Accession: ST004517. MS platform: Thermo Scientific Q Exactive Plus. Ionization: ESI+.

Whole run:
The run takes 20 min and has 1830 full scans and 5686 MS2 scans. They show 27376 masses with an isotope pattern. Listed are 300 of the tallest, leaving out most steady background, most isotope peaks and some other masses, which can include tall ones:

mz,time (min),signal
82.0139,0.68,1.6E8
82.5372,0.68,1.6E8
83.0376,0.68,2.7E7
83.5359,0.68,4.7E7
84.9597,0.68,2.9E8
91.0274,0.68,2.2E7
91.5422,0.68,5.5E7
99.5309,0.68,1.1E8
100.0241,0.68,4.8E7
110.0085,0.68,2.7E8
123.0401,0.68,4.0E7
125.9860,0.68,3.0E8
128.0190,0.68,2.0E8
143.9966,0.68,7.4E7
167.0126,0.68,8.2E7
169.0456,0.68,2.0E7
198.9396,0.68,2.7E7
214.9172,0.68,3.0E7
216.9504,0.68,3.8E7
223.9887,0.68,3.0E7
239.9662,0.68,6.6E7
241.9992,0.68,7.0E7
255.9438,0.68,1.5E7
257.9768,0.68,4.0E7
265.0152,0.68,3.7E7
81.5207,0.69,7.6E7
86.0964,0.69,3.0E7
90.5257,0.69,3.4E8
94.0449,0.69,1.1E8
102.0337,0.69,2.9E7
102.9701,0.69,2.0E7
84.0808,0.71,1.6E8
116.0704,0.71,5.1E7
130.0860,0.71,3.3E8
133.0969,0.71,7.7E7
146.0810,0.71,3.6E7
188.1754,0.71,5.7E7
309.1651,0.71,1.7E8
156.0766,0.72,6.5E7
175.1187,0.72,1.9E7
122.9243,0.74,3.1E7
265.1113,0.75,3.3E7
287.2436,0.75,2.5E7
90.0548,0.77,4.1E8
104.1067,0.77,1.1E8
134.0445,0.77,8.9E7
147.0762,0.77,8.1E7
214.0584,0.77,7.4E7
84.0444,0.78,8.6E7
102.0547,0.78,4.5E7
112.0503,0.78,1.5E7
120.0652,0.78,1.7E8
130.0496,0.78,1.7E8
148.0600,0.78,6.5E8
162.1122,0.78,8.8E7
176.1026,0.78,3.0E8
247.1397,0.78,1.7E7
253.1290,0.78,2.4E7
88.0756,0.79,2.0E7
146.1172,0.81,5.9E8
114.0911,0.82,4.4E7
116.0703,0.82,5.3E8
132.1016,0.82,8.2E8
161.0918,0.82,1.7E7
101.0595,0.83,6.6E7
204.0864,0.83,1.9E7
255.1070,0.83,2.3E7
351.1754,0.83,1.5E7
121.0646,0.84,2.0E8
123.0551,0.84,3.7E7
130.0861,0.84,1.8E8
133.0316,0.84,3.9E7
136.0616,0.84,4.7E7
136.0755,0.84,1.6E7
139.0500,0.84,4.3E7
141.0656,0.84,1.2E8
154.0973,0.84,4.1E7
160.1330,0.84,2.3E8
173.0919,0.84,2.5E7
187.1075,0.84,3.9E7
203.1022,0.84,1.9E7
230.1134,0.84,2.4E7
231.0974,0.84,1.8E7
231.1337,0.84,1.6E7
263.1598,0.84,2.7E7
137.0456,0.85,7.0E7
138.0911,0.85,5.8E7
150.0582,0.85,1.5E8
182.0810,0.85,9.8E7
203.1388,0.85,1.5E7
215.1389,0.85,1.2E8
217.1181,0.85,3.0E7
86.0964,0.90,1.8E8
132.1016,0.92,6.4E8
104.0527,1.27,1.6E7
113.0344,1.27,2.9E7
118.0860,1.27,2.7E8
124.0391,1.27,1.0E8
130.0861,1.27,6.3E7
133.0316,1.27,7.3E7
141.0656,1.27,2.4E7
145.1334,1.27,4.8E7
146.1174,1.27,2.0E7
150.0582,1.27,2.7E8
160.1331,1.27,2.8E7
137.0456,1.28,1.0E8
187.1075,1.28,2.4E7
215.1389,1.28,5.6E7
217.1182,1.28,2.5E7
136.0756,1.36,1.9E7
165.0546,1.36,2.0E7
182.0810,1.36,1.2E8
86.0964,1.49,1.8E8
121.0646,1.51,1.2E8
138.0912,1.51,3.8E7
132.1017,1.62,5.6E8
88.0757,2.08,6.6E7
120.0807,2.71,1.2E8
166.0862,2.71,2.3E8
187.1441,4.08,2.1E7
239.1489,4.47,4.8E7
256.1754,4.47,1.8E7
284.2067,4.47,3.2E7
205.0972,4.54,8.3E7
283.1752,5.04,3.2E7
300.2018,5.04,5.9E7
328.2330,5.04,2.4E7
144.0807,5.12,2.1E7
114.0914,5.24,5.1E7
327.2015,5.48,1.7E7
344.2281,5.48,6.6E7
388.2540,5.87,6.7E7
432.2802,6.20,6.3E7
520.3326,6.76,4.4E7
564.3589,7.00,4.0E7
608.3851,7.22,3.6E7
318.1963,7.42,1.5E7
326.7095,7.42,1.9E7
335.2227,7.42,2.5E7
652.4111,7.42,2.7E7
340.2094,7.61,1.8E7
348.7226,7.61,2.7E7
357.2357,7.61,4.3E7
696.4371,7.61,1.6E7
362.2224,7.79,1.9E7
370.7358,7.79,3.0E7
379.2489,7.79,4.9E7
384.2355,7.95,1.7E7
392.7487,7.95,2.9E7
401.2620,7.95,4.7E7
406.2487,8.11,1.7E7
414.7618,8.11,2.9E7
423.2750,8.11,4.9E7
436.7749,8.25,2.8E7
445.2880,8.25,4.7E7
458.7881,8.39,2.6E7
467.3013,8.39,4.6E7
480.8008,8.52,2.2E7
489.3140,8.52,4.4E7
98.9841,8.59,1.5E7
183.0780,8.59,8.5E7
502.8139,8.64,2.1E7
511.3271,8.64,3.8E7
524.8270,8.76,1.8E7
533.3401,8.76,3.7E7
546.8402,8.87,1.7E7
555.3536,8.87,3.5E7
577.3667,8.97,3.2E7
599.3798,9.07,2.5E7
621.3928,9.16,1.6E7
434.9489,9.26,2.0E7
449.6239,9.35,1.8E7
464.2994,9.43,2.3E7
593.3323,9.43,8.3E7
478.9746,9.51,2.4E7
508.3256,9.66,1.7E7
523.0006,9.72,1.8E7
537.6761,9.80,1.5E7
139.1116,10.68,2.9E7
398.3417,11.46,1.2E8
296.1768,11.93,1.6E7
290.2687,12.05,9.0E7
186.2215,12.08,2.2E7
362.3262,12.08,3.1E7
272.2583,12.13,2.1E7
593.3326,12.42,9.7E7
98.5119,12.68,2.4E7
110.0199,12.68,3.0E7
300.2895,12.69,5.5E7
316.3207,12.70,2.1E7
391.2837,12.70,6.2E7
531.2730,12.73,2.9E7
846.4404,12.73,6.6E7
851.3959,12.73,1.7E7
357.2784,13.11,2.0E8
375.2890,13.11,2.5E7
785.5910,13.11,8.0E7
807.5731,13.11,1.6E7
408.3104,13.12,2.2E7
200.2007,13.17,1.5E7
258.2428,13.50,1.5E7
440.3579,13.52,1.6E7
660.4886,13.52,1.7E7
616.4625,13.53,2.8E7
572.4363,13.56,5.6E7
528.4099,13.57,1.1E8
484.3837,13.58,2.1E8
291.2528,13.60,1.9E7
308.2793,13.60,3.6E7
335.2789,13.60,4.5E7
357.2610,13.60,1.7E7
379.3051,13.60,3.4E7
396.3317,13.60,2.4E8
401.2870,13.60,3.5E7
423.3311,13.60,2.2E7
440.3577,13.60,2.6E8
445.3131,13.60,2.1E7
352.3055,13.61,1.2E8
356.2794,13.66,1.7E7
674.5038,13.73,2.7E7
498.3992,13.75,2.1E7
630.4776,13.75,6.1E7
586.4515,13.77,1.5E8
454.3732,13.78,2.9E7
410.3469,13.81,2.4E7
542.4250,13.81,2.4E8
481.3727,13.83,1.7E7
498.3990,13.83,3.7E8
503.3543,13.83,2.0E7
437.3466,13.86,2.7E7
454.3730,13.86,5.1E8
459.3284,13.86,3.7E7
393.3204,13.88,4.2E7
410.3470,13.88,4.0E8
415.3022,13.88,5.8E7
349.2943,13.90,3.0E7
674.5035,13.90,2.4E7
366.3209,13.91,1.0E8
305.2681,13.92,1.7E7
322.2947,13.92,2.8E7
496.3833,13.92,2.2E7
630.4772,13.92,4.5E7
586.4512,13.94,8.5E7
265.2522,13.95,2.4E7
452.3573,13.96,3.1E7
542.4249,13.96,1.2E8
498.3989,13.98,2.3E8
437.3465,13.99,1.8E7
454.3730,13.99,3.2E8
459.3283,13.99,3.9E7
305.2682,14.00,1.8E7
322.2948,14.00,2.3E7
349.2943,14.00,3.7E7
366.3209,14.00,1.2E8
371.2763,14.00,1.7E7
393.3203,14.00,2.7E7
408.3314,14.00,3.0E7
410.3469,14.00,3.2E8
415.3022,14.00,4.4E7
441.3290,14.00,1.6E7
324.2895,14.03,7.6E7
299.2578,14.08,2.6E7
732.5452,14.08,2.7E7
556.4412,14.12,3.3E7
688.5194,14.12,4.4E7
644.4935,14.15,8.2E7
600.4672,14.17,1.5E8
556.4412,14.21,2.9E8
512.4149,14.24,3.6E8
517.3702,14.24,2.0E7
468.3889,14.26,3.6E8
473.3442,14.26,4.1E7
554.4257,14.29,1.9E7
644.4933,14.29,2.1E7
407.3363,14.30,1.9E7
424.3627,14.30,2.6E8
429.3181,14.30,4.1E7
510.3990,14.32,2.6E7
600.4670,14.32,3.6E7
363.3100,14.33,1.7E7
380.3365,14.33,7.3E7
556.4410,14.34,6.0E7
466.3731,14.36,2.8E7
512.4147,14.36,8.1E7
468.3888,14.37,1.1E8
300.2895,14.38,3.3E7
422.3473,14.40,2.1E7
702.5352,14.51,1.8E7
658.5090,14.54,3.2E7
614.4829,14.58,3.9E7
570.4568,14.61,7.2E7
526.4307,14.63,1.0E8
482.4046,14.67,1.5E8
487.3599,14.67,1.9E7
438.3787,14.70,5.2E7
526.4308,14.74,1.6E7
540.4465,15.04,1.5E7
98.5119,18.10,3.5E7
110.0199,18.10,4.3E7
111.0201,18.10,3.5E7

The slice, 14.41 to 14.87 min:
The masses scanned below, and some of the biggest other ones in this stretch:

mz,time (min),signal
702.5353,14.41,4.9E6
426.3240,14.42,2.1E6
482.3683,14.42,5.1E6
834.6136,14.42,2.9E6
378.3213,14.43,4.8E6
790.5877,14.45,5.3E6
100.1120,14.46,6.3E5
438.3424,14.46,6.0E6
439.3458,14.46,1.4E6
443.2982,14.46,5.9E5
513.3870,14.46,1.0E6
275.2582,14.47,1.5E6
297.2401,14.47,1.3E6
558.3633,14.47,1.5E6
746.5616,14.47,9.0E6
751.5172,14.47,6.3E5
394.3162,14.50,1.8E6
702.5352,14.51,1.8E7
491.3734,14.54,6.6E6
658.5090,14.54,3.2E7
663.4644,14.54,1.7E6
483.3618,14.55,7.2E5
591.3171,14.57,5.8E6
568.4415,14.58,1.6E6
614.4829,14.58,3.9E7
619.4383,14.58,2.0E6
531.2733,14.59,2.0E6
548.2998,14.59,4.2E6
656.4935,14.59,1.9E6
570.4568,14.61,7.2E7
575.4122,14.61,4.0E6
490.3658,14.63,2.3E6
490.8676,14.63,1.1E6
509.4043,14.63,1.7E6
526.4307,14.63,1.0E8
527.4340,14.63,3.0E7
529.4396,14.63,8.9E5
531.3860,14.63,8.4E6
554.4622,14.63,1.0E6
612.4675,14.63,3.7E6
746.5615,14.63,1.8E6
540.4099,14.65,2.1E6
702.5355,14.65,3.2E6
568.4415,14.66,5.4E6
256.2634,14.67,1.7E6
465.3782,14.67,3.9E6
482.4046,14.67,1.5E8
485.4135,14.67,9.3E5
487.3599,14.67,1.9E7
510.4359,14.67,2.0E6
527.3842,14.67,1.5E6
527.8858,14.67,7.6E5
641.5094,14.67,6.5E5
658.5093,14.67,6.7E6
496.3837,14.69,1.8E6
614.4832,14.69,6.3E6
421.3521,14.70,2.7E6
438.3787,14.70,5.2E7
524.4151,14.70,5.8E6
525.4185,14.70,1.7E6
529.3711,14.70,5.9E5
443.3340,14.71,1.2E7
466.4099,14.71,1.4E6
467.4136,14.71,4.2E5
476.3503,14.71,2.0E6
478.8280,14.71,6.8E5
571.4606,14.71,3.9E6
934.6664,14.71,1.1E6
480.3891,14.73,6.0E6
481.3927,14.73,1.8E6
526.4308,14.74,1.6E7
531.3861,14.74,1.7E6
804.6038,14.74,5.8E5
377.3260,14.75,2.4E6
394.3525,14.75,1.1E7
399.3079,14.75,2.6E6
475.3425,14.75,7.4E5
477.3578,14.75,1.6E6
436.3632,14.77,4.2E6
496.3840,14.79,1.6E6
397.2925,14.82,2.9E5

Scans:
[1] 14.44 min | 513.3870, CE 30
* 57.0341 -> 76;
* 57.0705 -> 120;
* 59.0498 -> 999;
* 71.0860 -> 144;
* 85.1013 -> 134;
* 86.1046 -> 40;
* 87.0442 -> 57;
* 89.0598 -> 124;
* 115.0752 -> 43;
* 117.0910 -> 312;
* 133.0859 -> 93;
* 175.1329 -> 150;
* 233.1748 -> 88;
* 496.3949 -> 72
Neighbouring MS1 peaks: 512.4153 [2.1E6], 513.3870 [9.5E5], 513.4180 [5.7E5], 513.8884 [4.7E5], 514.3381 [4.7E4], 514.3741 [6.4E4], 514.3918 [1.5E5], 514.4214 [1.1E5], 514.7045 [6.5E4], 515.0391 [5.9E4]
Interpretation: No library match. No confident formula. Fragments with one fitting formula: 117.0910 C6H13O2+, 89.0598 C4H9O2+, 87.0442 C4H7O2+, 85.1013 C6H13+, 71.0860 C5H11+, 59.0498 C3H7O+, 57.0705 C4H9+, 57.0341 C3H5O+. The spectrum may be mixed.

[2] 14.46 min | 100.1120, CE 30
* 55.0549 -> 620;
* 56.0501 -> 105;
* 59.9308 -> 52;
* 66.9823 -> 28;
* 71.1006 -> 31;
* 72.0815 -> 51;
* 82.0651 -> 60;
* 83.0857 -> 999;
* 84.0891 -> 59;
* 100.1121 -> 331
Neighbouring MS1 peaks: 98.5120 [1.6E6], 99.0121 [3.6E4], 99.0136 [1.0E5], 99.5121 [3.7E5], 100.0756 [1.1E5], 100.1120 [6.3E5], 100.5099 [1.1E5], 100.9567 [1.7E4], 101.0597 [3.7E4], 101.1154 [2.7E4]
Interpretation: Likely formula C6H13N ([M+H]+, ion C6H14N+). Confidence 0.85. Class: Organonitrogen compounds. The spectrum may be mixed.
Annotated peaks: m/z 100.1121 precursor | m/z 83.0857 C6H11+ | m/z 72.0815 C4H10N+ | m/z 56.0501 C3H6N+ | m/z 55.0549 C4H7+
Candidates for C6H13N [M+H]+, with the chance of each: Cyclohexylamine, NC1CCCCC1, p=12% | 2,2,3,3-tetramethylaziridine, CC1(C)NC1(C)C, p=4% | other, p=84%

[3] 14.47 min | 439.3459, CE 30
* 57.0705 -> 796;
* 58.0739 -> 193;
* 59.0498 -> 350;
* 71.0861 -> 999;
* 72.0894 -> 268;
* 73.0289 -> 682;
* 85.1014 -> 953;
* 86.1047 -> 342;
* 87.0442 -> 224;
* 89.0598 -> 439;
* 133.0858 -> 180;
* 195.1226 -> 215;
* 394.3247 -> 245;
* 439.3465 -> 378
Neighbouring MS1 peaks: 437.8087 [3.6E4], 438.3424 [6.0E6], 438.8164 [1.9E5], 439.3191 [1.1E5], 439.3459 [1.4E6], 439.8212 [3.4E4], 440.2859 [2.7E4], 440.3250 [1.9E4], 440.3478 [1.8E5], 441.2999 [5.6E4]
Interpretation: Likely formula C22H44O7 ([M+NH4]+, ion C22H48NO7+). What was isolated is the M+1 isotope of that ion. Confidence 0.81.

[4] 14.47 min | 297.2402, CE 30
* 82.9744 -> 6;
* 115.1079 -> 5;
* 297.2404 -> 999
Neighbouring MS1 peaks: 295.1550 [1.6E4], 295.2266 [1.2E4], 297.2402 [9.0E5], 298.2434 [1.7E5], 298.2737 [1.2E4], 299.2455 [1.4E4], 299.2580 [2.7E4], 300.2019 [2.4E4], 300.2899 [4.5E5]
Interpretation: The ion is C16H34NaO3+. This ion alone may not settle the call.

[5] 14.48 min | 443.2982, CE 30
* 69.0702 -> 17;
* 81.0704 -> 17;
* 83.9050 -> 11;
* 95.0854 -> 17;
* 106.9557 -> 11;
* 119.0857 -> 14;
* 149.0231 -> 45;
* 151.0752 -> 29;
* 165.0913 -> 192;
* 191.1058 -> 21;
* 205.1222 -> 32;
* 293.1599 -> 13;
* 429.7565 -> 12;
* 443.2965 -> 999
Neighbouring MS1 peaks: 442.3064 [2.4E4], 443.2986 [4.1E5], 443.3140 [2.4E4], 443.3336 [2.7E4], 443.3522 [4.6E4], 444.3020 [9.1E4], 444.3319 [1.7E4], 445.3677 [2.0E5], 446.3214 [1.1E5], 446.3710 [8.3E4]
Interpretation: Likely formula C22H44O7 ([M+Na]+, ion C22H44NaO7+). This ion alone may not settle the call. Confidence 0.71.
Annotated peaks: m/z 443.2965 precursor | m/z 293.1599 C13H25O7+ | m/z 205.1222 C13H17O2+ | m/z 191.1058 C12H15O2+ | m/z 165.0913 C10H13O2+ | m/z 151.0752 C9H11O2+ | m/z 119.0857 C9H11+ | m/z 95.0854 C7H11+ | m/z 81.0704 C6H9+ | m/z 69.0702 C5H9+

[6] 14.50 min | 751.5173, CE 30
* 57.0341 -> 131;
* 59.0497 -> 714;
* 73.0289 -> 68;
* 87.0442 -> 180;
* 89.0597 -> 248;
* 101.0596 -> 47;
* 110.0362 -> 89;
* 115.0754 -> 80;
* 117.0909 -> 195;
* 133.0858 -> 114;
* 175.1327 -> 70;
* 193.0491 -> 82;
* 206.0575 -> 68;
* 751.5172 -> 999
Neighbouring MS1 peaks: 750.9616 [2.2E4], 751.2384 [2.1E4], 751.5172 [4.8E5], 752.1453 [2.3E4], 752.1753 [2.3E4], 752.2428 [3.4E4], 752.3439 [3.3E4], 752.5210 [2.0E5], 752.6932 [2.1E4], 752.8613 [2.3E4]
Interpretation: Tentative composition C37H76NaO13+. This ion alone may not settle the call. Confidence 0.63.
Annotated peaks: m/z 751.5172 precursor | m/z 193.0491 C10H9O4+ | m/z 175.1327 C9H19O3+ | m/z 117.0909 C6H13O2+ | m/z 115.0754 C6H11O2+ | m/z 110.0362 C6H6O2+• | m/z 101.0596 C5H9O2+ | m/z 89.0597 C4H9O2+ | m/z 87.0442 C4H7O2+ | m/z 73.0289 C3H5O2+ | m/z 59.0497 C3H7O+ | m/z 57.0341 C3H5O+

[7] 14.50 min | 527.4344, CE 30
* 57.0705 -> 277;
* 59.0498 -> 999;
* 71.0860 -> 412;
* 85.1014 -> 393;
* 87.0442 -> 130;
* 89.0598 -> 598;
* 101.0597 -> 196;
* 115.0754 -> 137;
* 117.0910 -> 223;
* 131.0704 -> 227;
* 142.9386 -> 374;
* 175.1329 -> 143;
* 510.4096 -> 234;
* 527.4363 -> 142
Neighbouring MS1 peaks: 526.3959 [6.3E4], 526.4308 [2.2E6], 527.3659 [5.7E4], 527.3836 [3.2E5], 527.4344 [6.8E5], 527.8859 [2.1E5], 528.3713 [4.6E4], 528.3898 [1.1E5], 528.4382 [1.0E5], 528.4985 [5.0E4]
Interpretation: Likely formula C27H56O8 ([M+NH4]+, ion C27H60NO8+). What was isolated is the M+1 isotope of that ion. Confidence 0.87.

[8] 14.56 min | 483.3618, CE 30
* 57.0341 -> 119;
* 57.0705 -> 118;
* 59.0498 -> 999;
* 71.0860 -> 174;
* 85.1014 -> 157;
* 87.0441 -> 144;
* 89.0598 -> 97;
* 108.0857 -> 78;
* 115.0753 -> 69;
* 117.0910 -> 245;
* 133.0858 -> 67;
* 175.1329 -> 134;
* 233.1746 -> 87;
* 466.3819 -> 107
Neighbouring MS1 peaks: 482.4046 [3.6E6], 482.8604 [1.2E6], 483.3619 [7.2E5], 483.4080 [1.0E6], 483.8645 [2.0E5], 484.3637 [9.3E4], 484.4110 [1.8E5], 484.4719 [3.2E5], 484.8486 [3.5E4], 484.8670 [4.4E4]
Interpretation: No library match. No confident formula. Fragments with one fitting formula: 117.0910 C6H13O2+, 115.0753 C6H11O2+, 89.0598 C4H9O2+, 87.0441 C4H7O2+, 85.1014 C6H13+, 71.0860 C5H11+, 59.0498 C3H7O+, 57.0705 C4H9+, 57.0341 C3H5O+. The spectrum may be mixed.

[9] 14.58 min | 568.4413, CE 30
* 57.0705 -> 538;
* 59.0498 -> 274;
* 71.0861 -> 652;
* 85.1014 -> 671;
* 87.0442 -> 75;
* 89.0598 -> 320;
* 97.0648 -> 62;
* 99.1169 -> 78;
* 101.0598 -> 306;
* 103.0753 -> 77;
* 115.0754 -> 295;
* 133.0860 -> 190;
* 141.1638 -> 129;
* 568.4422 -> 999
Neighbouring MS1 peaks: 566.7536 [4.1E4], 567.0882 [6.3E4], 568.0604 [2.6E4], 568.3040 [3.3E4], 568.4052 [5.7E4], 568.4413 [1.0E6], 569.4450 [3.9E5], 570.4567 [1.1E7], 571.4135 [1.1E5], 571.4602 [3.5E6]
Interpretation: Likely formula C29H58O9 ([M+NH4]+, ion C29H62NO9+). Confidence 0.88.
Annotated peaks: m/z 568.4422 precursor | m/z 141.1638 C10H21+ | m/z 115.0754 C6H11O2+ | m/z 103.0753 C5H11O2+ | m/z 101.0598 C5H9O2+ | m/z 99.1169 C7H15+ | m/z 97.0648 C6H9O+ | m/z 89.0598 C4H9O2+ | m/z 87.0442 C4H7O2+ | m/z 85.1014 C6H13+ | m/z 71.0861 C5H11+ | m/z 59.0498 C3H7O+ | m/z 57.0705 C4H9+

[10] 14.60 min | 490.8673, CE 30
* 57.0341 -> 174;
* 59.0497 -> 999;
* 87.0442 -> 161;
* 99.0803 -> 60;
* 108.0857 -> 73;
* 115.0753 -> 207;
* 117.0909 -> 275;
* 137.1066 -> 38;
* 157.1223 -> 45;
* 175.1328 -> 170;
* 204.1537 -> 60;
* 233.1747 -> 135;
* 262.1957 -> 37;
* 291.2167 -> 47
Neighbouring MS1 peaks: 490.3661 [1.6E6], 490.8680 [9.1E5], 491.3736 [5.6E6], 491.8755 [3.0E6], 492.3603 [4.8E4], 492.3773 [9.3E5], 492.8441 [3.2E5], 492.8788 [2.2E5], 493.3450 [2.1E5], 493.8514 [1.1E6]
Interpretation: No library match. No confident formula. Fragments with one fitting formula: 117.0909 C6H13O2+, 115.0753 C6H11O2+, 99.0803 C6H11O+, 87.0442 C4H7O2+, 59.0497 C3H7O+, 57.0341 C3H5O+. The spectrum may be mixed.

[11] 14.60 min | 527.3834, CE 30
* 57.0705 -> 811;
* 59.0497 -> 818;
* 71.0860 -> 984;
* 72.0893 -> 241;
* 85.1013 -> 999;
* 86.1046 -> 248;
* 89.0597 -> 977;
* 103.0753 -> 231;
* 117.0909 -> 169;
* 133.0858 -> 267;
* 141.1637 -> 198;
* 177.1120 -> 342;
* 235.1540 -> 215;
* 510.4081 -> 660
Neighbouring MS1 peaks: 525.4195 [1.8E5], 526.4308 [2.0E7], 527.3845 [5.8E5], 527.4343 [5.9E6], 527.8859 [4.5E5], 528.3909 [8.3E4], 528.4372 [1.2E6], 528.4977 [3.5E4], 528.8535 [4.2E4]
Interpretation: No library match. No confident formula. Fragments with one fitting formula: 141.1637 C10H21+, 117.0909 C6H13O2+, 103.0753 C5H11O2+, 89.0597 C4H9O2+, 85.1013 C6H13+, 71.0860 C5H11+, 59.0497 C3H7O+, 57.0705 C4H9+. Often a marker: 89.0597 (polyethylene glycol unit); isomers are possible. The spectrum may be mixed.

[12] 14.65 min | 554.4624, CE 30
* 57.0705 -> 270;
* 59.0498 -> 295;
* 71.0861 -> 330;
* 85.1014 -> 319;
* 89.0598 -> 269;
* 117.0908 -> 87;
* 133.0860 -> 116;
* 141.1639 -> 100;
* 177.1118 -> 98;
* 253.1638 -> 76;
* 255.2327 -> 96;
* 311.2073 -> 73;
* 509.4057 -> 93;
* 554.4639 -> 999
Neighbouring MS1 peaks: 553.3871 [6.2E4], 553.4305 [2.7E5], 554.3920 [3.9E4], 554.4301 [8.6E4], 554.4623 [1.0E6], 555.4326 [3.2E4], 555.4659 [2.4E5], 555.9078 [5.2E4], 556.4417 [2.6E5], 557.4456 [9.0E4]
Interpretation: Likely formula C29H60O8 ([M+NH4]+, ion C29H64NO8+). Confidence 0.80. Class: Organooxygen compounds.
Annotated peaks: m/z 554.4639 precursor | m/z 509.4057 C27H57O8+ | m/z 311.2073 C14H31O7+ | m/z 255.2327 C16H31O2+ | m/z 253.1638 C11H25O6+ | m/z 141.1639 C10H21+ | m/z 117.0908 C6H13O2+ | m/z 85.1014 C6H13+ | m/z 71.0861 C5H11+ | m/z 59.0498 C3H7O+ | m/z 57.0705 C4H9+
Candidates for C29H60O8 [M+NH4]+, with the chance of each: CCCCCCCCCCCCOCC(C)OCC(C)OCC(C)OCCOCCOCCOCCO, p=10% | CCCCCCCCCCOCC(C)OCC(C)OCC(C)OCC(C)OCC(C)OCCOCCO (in silico), p=4% | CCCCCCCCCCOCC(C)OCC(C)OCC(C)OCCOCCOCCOCCOCC (in silico), p=3% | other, p=83%

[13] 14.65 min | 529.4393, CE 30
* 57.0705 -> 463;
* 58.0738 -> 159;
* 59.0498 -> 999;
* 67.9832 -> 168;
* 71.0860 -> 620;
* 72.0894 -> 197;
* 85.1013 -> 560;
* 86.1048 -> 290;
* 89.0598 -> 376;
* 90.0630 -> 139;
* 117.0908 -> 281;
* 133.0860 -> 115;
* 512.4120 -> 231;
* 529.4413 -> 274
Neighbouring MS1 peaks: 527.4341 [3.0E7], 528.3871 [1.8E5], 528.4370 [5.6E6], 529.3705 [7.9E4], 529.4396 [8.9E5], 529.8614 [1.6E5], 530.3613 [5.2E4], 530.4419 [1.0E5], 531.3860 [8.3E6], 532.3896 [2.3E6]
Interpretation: Tentative composition C26H61N2O8+. This ion alone may not settle the call. Confidence 0.57.
Annotated peaks: m/z 529.4413 precursor | m/z 117.0908 C6H13O2+ | m/z 89.0598 C4H9O2+ | m/z 85.1013 C6H13+ | m/z 71.0860 C5H11+ | m/z 59.0498 C3H7O+ | m/z 57.0705 C4H9+

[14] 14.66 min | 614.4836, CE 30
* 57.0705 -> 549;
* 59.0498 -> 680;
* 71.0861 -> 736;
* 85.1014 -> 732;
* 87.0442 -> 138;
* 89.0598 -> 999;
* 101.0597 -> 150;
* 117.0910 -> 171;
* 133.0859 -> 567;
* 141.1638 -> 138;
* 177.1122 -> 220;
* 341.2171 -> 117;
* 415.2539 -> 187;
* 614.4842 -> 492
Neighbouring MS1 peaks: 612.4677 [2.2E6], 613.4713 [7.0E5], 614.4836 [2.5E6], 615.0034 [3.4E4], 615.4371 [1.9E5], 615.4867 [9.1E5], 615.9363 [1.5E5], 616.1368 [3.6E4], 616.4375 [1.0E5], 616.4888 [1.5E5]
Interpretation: Tentatively CCCCCCCCCCOCC(C)OCC(C)OCC(C)OCCOCCOCCOCCOCCOCCO or a related isomer (C31H64O10, [M+NH4]+). Confidence 0.60. Class: Organooxygen compounds.
Annotated peaks: m/z 614.4842 precursor | m/z 415.2539 C18H39O10+ | m/z 341.2171 C15H33O8+ | m/z 177.1122 C8H17O4+ | m/z 141.1638 C10H21+ | m/z 117.0910 C6H13O2+ | m/z 101.0597 C5H9O2+ | m/z 89.0598 C4H9O2+ | m/z 87.0442 C4H7O2+ | m/z 85.1014 C6H13+ | m/z 71.0861 C5H11+ | m/z 59.0498 C3H7O+ | m/z 57.0705 C4H9+

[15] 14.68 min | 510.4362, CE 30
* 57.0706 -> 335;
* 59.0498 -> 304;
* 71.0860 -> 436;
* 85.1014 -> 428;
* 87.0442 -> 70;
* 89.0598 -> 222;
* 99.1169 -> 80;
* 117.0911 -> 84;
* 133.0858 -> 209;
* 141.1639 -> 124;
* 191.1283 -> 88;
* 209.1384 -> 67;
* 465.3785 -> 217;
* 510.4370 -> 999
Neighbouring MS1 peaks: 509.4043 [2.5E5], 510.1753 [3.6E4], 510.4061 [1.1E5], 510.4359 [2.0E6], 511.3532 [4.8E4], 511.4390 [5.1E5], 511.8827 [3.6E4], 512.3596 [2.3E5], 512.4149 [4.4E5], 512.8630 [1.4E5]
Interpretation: Tentatively CCCCCCCCCCCCOCC(C)OCC(C)OCC(C)OCCOCCOCCO or a related isomer (C27H56O7, [M+NH4]+). Confidence 0.51. Class: Organooxygen compounds.
Annotated peaks: m/z 510.4370 precursor | m/z 465.3785 C25H53O7+ | m/z 209.1384 C9H21O5+ | m/z 191.1283 C9H19O4+ | m/z 141.1639 C10H21+ | m/z 117.0911 C6H13O2+ | m/z 99.1169 C7H15+ | m/z 87.0442 C4H7O2+ | m/z 85.1014 C6H13+ | m/z 71.0860 C5H11+ | m/z 59.0498 C3H7O+ | m/z 57.0706 C4H9+
Candidates for C27H56O7 [M+NH4]+, with the chance of each: CCCCCCCCCCCCOCC(C)OCC(C)OCC(C)OCCOCCOCCO, p=11% | other, p=89%

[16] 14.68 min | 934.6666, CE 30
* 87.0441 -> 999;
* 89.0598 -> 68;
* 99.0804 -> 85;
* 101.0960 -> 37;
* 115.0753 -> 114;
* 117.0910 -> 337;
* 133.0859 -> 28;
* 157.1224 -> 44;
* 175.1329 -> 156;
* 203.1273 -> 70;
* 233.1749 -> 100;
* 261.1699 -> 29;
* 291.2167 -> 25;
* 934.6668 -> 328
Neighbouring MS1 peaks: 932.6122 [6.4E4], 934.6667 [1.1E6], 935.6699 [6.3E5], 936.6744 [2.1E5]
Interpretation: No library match. No confident formula. Fragments with one fitting formula: 117.0910 C6H13O2+, 115.0753 C6H11O2+, 99.0804 C6H11O+, 89.0598 C4H9O2+, 87.0441 C4H7O2+.

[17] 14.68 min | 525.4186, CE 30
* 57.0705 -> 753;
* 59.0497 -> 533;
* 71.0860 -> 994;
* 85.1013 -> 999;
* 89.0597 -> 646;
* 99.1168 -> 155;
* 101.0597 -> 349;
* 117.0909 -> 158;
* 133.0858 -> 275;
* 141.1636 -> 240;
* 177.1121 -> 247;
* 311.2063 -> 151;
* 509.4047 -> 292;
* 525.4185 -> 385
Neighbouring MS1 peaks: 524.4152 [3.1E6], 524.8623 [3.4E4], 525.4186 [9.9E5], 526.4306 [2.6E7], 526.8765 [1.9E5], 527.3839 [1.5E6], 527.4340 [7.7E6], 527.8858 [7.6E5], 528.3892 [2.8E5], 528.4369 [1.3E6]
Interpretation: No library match. No confident formula. Fragments with one fitting formula: 141.1636 C10H21+, 117.0909 C6H13O2+, 101.0597 C5H9O2+, 99.1168 C7H15+, 89.0597 C4H9O2+, 85.1013 C6H13+, 71.0860 C5H11+, 59.0497 C3H7O+, 57.0705 C4H9+. Often a marker: 89.0597 (polyethylene glycol unit); isomers are possible.

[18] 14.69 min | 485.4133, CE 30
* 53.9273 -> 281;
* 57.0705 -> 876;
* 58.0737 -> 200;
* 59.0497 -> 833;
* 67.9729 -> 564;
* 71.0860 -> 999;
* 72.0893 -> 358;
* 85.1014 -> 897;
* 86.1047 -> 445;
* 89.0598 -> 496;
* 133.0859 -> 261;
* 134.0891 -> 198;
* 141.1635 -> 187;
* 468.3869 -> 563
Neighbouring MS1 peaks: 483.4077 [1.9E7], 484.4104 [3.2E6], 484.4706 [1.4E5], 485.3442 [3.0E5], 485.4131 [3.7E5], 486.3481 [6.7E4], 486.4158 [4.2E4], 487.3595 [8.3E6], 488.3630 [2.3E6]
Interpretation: Tentative composition C24H57N2O7+. This ion alone may not settle the call. Confidence 0.85.
Annotated peaks: m/z 141.1635 C10H21+ | m/z 85.1014 C6H13+ | m/z 71.0860 C5H11+ | m/z 59.0497 C3H7O+ | m/z 57.0705 C4H9+

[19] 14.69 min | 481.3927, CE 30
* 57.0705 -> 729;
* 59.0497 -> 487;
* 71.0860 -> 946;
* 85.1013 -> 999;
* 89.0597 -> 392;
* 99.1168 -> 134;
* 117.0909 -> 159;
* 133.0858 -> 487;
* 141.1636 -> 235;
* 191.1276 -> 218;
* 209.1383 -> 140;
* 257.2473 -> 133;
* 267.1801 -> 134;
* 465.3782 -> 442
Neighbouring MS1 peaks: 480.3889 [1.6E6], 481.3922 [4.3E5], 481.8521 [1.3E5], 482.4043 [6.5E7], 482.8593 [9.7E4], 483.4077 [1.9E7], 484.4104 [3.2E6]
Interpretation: Tentative composition C25H54NO7+. What was isolated is the M+1 isotope of that ion. Confidence 0.72.

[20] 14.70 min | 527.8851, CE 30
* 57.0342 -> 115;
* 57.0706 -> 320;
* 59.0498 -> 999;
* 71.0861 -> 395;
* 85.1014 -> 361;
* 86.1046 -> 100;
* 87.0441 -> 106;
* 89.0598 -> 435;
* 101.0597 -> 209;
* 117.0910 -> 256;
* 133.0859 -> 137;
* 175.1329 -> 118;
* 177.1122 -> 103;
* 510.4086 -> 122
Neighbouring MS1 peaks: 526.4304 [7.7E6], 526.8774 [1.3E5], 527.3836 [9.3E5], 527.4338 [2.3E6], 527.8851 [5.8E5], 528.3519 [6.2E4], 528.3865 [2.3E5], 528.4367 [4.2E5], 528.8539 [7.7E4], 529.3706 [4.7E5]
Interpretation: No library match. No confident formula. Fragments with one fitting formula: 117.0910 C6H13O2+, 101.0597 C5H9O2+, 89.0598 C4H9O2+, 87.0441 C4H7O2+, 85.1014 C6H13+, 71.0861 C5H11+, 59.0498 C3H7O+, 57.0706 C4H9+, 57.0342 C3H5O+. Often a marker: 89.0598 (polyethylene glycol unit); isomers are possible. The spectrum may be mixed.

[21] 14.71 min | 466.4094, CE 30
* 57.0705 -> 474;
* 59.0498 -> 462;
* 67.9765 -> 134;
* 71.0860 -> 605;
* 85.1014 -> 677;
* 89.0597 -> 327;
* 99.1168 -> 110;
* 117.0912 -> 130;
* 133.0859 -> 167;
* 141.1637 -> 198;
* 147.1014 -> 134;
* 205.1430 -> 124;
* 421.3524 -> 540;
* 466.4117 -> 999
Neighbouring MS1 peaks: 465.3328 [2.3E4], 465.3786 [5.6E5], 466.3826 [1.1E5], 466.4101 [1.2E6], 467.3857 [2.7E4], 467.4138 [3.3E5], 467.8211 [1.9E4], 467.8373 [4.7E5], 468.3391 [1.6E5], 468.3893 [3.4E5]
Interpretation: Tentative composition C25H56NO6+. Confidence 0.68.
Annotated peaks: m/z 466.4117 precursor | m/z 421.3524 C23H49O6+ | m/z 205.1430 C10H21O4+ | m/z 147.1014 C7H15O3+ | m/z 141.1637 C10H21+ | m/z 117.0912 C6H13O2+ | m/z 99.1168 C7H15+ | m/z 85.1014 C6H13+ | m/z 71.0860 C5H11+ | m/z 59.0498 C3H7O+ | m/z 57.0705 C4H9+
Candidates for C25H52O6 [M+NH4]+, with the chance of each: CCCCCCCCCCOCC(C)OCC(C)OCC(C)OCC(C)OCC(C)O (in silico), p=12% | CCCCCCCCCCCCOCC(C)OCC(C)OCC(C)OCCOCCO, p=6% | CCCCCCCCCCOC(C)COC(C)COC(C)COC(C)COC(C)CO, p=4% | other, p=78%

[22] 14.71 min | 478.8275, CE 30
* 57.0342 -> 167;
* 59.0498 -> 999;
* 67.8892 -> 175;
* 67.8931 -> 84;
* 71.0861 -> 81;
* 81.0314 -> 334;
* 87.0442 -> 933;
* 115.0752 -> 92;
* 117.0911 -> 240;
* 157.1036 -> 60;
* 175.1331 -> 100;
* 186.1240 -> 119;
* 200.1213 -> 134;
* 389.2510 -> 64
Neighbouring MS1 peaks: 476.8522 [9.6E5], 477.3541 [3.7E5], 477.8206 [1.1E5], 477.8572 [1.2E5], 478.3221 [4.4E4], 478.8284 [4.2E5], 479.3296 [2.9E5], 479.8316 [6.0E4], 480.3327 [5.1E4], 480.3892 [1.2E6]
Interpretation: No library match. No confident formula. Fragments with one fitting formula: 117.0911 C6H13O2+, 115.0752 C6H11O2+, 87.0442 C4H7O2+, 71.0861 C5H11+, 59.0498 C3H7O+, 57.0342 C3H5O+.

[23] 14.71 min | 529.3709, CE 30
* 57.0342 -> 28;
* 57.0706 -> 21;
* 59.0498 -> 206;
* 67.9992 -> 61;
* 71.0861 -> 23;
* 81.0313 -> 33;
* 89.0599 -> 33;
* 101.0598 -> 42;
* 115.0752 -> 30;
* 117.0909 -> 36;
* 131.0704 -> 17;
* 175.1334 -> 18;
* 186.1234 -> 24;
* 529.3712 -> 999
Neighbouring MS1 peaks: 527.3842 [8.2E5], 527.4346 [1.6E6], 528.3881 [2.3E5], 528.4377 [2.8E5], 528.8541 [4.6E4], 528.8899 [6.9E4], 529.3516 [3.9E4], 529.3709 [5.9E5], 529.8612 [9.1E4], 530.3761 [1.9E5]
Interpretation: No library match. Tentative formulas, best first: C27H54NaO8+ 0.17. Fragments with one fitting formula: 131.0704 C6H11O3+, 117.0909 C6H13O2+, 115.0752 C6H11O2+, 101.0598 C5H9O2+, 89.0599 C4H9O2+, 71.0861 C5H11+, 59.0498 C3H7O+, 57.0706 C4H9+, 57.0342 C3H5O+. Often a marker: 89.0599 (polyethylene glycol unit); isomers are possible.

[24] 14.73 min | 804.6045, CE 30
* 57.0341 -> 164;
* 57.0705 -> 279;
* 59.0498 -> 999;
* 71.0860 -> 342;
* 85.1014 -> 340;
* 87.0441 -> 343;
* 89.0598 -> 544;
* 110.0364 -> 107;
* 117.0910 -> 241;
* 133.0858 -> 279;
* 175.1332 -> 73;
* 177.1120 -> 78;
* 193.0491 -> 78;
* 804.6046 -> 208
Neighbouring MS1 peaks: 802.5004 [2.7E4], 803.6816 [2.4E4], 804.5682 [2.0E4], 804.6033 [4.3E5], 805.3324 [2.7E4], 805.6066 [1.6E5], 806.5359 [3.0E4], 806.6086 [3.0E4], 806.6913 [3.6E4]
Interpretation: Likely formula C40H82O14 ([M+NH4]+, ion C40H86NO14+). Confidence 0.74.
Annotated peaks: m/z 804.6046 precursor | m/z 193.0491 C10H9O4+ | m/z 177.1120 C8H17O4+ | m/z 175.1332 C9H19O3+ | m/z 117.0910 C6H13O2+ | m/z 110.0364 C6H6O2+• | m/z 89.0598 C4H9O2+ | m/z 87.0441 C4H7O2+ | m/z 85.1014 C6H13+ | m/z 71.0860 C5H11+ | m/z 59.0498 C3H7O+ | m/z 57.0705 C4H9+ | m/z 57.0341 C3H5O+
Candidates for C40H82O14 [M+NH4]+, with the chance of each: CCCCCCCCCCOCC(C)OCC(C)OCC(C)OCC(C)OCCOCCOCCOCCOCCOCCOCCOCCOCCO (in silico), p=15% | other, p=85%

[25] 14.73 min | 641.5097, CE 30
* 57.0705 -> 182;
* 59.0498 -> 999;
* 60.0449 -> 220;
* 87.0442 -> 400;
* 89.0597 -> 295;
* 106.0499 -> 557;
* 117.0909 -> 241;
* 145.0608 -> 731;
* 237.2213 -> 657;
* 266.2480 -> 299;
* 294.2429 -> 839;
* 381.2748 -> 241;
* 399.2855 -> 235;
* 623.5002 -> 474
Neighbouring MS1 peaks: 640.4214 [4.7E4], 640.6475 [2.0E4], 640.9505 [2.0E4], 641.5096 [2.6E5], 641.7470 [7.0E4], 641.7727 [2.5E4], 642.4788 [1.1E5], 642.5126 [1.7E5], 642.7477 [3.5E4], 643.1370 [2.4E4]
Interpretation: Tentatively Topostin D (D640), CCCCCCCCCCCCCC(CC(=O)NCC(=O)NC(CO)C(=O)O)OC(=O)CCCCCCCCCCCC(C)C or a related isomer (C36H68N2O7, [M+H]+). Confidence 0.51. Class: Carboxylic acids and derivatives.
Annotated peaks: m/z 623.5002 C36H67N2O6+ | m/z 399.2855 C21H39N2O5+ | m/z 381.2748 C21H37N2O4+ | m/z 294.2429 C18H32NO2+ | m/z 266.2480 C17H32NO+ | m/z 237.2213 C16H29O+ | m/z 145.0608 C5H9N2O3+ | m/z 117.0909 C6H13O2+ | m/z 106.0499 C3H8NO3+ | m/z 87.0442 C4H7O2+ | m/z 60.0449 C2H6NO+ | m/z 59.0498 C3H7O+ | m/z 57.0705 C4H9+

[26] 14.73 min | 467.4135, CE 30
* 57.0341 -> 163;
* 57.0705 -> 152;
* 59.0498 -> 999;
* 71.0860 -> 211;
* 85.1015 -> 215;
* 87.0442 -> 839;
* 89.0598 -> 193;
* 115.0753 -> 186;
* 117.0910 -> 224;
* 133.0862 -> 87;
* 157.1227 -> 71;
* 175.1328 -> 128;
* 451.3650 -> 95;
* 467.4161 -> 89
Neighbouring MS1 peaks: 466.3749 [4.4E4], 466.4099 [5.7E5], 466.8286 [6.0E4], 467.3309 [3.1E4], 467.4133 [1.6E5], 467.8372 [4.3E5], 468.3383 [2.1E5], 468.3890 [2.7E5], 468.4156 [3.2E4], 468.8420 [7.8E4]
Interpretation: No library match. No confident formula. Fragments with one fitting formula: 157.1227 C9H17O2+, 117.0910 C6H13O2+, 115.0753 C6H11O2+, 89.0598 C4H9O2+, 87.0442 C4H7O2+, 85.1015 C6H13+, 71.0860 C5H11+, 59.0498 C3H7O+, 57.0705 C4H9+, 57.0341 C3H5O+. Often a marker: 89.0598 (polyethylene glycol unit); isomers are possible. The spectrum may be mixed.

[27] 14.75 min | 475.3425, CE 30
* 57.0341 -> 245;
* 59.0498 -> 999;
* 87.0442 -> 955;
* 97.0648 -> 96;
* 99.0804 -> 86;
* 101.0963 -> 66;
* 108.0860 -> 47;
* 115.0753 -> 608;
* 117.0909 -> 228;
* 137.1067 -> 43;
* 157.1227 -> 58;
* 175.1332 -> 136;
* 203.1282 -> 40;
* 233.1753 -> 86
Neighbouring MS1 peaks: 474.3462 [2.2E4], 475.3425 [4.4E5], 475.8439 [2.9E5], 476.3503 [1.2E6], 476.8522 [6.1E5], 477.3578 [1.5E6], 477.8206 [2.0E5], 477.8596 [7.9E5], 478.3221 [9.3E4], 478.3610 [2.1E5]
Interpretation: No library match. No confident formula. Fragments with one fitting formula: 157.1227 C9H17O2+, 117.0909 C6H13O2+, 115.0753 C6H11O2+, 101.0963 C6H13O+, 99.0804 C6H11O+, 97.0648 C6H9O+, 87.0442 C4H7O2+, 59.0498 C3H7O+, 57.0341 C3H5O+.

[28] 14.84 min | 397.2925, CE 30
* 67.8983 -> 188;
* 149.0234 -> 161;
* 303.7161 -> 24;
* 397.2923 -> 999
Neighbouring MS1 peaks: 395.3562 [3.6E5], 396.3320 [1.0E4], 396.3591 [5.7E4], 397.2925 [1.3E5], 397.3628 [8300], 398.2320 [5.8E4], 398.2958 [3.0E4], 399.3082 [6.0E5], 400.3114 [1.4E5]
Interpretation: The ion is C21H42NaO5+. This ion alone may not settle the call.

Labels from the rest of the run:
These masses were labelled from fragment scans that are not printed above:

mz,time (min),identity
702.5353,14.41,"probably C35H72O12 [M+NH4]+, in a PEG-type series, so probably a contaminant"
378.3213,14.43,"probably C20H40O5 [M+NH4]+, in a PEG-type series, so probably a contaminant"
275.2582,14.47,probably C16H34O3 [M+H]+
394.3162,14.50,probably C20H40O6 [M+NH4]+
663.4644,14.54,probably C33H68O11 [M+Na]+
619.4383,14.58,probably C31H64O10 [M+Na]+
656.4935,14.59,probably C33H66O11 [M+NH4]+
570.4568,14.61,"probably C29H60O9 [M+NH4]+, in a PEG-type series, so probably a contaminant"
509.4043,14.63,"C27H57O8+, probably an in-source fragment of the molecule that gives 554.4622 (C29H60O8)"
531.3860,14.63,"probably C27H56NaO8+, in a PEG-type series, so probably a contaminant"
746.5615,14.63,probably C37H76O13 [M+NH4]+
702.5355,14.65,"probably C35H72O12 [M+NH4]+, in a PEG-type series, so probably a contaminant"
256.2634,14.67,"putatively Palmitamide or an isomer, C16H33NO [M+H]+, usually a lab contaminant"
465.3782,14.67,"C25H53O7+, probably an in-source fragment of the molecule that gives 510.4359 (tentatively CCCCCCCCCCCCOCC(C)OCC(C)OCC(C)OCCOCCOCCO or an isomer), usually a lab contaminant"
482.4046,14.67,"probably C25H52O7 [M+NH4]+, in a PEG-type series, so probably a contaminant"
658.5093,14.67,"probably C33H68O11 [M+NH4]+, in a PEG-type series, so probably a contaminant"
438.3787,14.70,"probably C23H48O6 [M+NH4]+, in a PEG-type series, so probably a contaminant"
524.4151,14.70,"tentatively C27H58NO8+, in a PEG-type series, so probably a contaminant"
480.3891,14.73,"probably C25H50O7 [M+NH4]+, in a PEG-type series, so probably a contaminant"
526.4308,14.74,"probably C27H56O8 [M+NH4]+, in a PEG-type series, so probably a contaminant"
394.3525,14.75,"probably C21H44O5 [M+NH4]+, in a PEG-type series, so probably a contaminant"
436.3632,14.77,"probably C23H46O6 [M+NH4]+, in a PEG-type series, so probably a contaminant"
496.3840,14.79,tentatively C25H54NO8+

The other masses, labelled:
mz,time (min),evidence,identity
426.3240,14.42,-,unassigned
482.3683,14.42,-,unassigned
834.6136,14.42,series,"likely an ethoxylated polymer, in a series with steps of C2H4O"
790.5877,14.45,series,"likely an ethoxylated polymer, in a series with steps of C2H4O"
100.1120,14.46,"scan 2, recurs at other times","probably C6H13N [M+H]+ (the spectrum may be mixed) (perhaps background, or a peak's tail)"
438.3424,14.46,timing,probably [M+NH4]+ of the molecule that gives 443.2982 (C22H44O7)
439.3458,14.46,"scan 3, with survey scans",probably an isotope peak of 438.3424
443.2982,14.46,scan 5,probably C22H44O7 [M+Na]+
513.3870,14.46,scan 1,unassigned
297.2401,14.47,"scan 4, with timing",probably [M+Na]+ of the molecule that gives 275.2582 (C16H34O3)
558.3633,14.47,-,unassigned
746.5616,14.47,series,"likely an ethoxylated polymer, in a series with steps of C2H4O"
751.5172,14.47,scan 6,tentatively C37H76NaO13+
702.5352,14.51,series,"likely an ethoxylated polymer, in a series with steps of C2H4O"
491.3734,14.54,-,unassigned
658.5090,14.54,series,"likely an ethoxylated polymer, in a series with steps of C2H4O"
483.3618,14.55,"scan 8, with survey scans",probably an isotope peak of 482.8603
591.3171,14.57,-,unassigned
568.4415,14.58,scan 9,probably C29H58O9 [M+NH4]+
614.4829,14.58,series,"likely an ethoxylated polymer, in a series with steps of C2H4O"
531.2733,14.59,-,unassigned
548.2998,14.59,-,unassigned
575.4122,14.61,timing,"probably [M+Na]+ of the molecule that gives 570.4568 (C29H60O9), in a PEG-type series, so probably a contaminant"
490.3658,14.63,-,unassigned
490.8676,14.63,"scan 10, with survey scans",probably an isotope peak of 490.3658
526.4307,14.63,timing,"probably [M+NH4]+ of the molecule that gives 531.3860 (C27H56O8), in a PEG-type series, so probably a contaminant"
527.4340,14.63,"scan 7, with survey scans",probably an isotope peak of 526.4307
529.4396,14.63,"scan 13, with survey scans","probably an isotope peak of 526.4307, and not the ion that its scan alone suggests"
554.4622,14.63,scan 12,probably C29H60O8 [M+NH4]+
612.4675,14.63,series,"likely an ethoxylated polymer, in a series with steps of C2H4O"
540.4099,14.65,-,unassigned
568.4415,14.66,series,"likely an ethoxylated polymer, in a series with steps of C2H4O"
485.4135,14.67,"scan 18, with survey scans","probably an isotope peak of 482.4046, and not the ion that its scan alone suggests"
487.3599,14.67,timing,"probably [M+Na]+ of the molecule that gives 482.4046 (C25H52O7), in a PEG-type series, so probably a contaminant"
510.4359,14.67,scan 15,"tentatively CCCCCCCCCCCCOCC(C)OCC(C)OCC(C)OCCOCCOCCO or an isomer, C27H56O7 [M+NH4]+, usually a lab contaminant"
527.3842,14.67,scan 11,unassigned
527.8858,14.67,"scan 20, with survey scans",probably an isotope peak of 527.3842
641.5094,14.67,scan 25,"tentatively Topostin D (D640) or an isomer, C36H68N2O7 [M+H]+"
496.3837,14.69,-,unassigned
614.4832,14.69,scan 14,"tentatively CCCCCCCCCCOCC(C)OCC(C)OCC(C)OCCOCCOCCOCCOCCOCCO or an isomer, C31H64O10 [M+NH4]+, usually a lab contaminant"
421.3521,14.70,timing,"probably [M+H]+ of the molecule that gives 438.3787 (C23H48O6), in a PEG-type series, so probably a contaminant"
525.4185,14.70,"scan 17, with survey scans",probably an isotope peak of 524.4151
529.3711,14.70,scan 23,unassigned
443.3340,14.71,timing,"probably [M+Na]+ of the molecule that gives 438.3787 (C23H48O6), in a PEG-type series, so probably a contaminant"
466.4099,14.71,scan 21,tentatively C25H56NO6+
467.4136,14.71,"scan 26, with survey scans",probably an isotope peak of 466.4099
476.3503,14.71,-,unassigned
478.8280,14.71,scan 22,unassigned
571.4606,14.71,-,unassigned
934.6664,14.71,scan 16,unassigned
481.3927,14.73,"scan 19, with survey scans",probably an isotope peak of 480.3891
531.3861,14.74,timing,"probably [M+Na]+ of the molecule that gives 526.4308 (C27H56O8), in a PEG-type series, so probably a contaminant"
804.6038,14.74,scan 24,probably C40H82O14 [M+NH4]+
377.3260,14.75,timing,"probably [M+H]+ of the molecule that gives 394.3525 (C21H44O5), in a PEG-type series, so probably a contaminant"
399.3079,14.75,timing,"probably [M+Na]+ of the molecule that gives 394.3525 (C21H44O5), in a PEG-type series, so probably a contaminant"
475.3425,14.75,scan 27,unassigned
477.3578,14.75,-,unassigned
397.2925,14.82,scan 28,probably C21H42NaO5+

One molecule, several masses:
- At 14.46 min, 2 masses probably come from one molecule, C22H44O7: 443.2982 [M+Na]+ and 438.3424 [M+NH4]+.
- At 14.47 min, 2 masses probably come from one molecule, C16H34O3: 275.2582 [M+H]+ and 297.2401 [M+Na]+.
- At 14.61 min, 2 masses probably come from one molecule, C29H60O9, in a PEG-type series, so probably a contaminant: 570.4568 [M+NH4]+ and 575.4122 [M+Na]+.
- At 14.63 min, 2 masses probably come from one molecule, C29H60O8: 554.4622 [M+NH4]+ and 509.4043 fragment.
- At 14.63 min, 2 masses probably come from one molecule, C27H56O8, in a PEG-type series, so probably a contaminant: 531.3860 [M+Na]+ and 526.4307 [M+NH4]+.
- At 14.67 min, 2 masses probably come from one molecule, tentatively CCCCCCCCCCCCOCC(C)OCC(C)OCC(C)OCCOCCOCCO or an isomer (C27H56O7), usually a lab contaminant: 510.4359 [M+NH4]+ and 465.3782 fragment.
- At 14.67 min, 2 masses probably come from one molecule, C25H52O7, in a PEG-type series, so probably a contaminant: 482.4046 [M+NH4]+ and 487.3599 [M+Na]+.
- At 14.70 min, 3 masses probably come from one molecule, C23H48O6, in a PEG-type series, so probably a contaminant: 438.3787 [M+NH4]+, 421.3521 [M+H]+ and 443.3340 [M+Na]+.
- At 14.74 min, 2 masses probably come from one molecule, C27H56O8, in a PEG-type series, so probably a contaminant: 526.4308 [M+NH4]+ and 531.3861 [M+Na]+.
- At 14.75 min, 3 masses probably come from one molecule, C21H44O5, in a PEG-type series, so probably a contaminant: 394.3525 [M+NH4]+, 377.3260 [M+H]+ and 399.3079 [M+Na]+.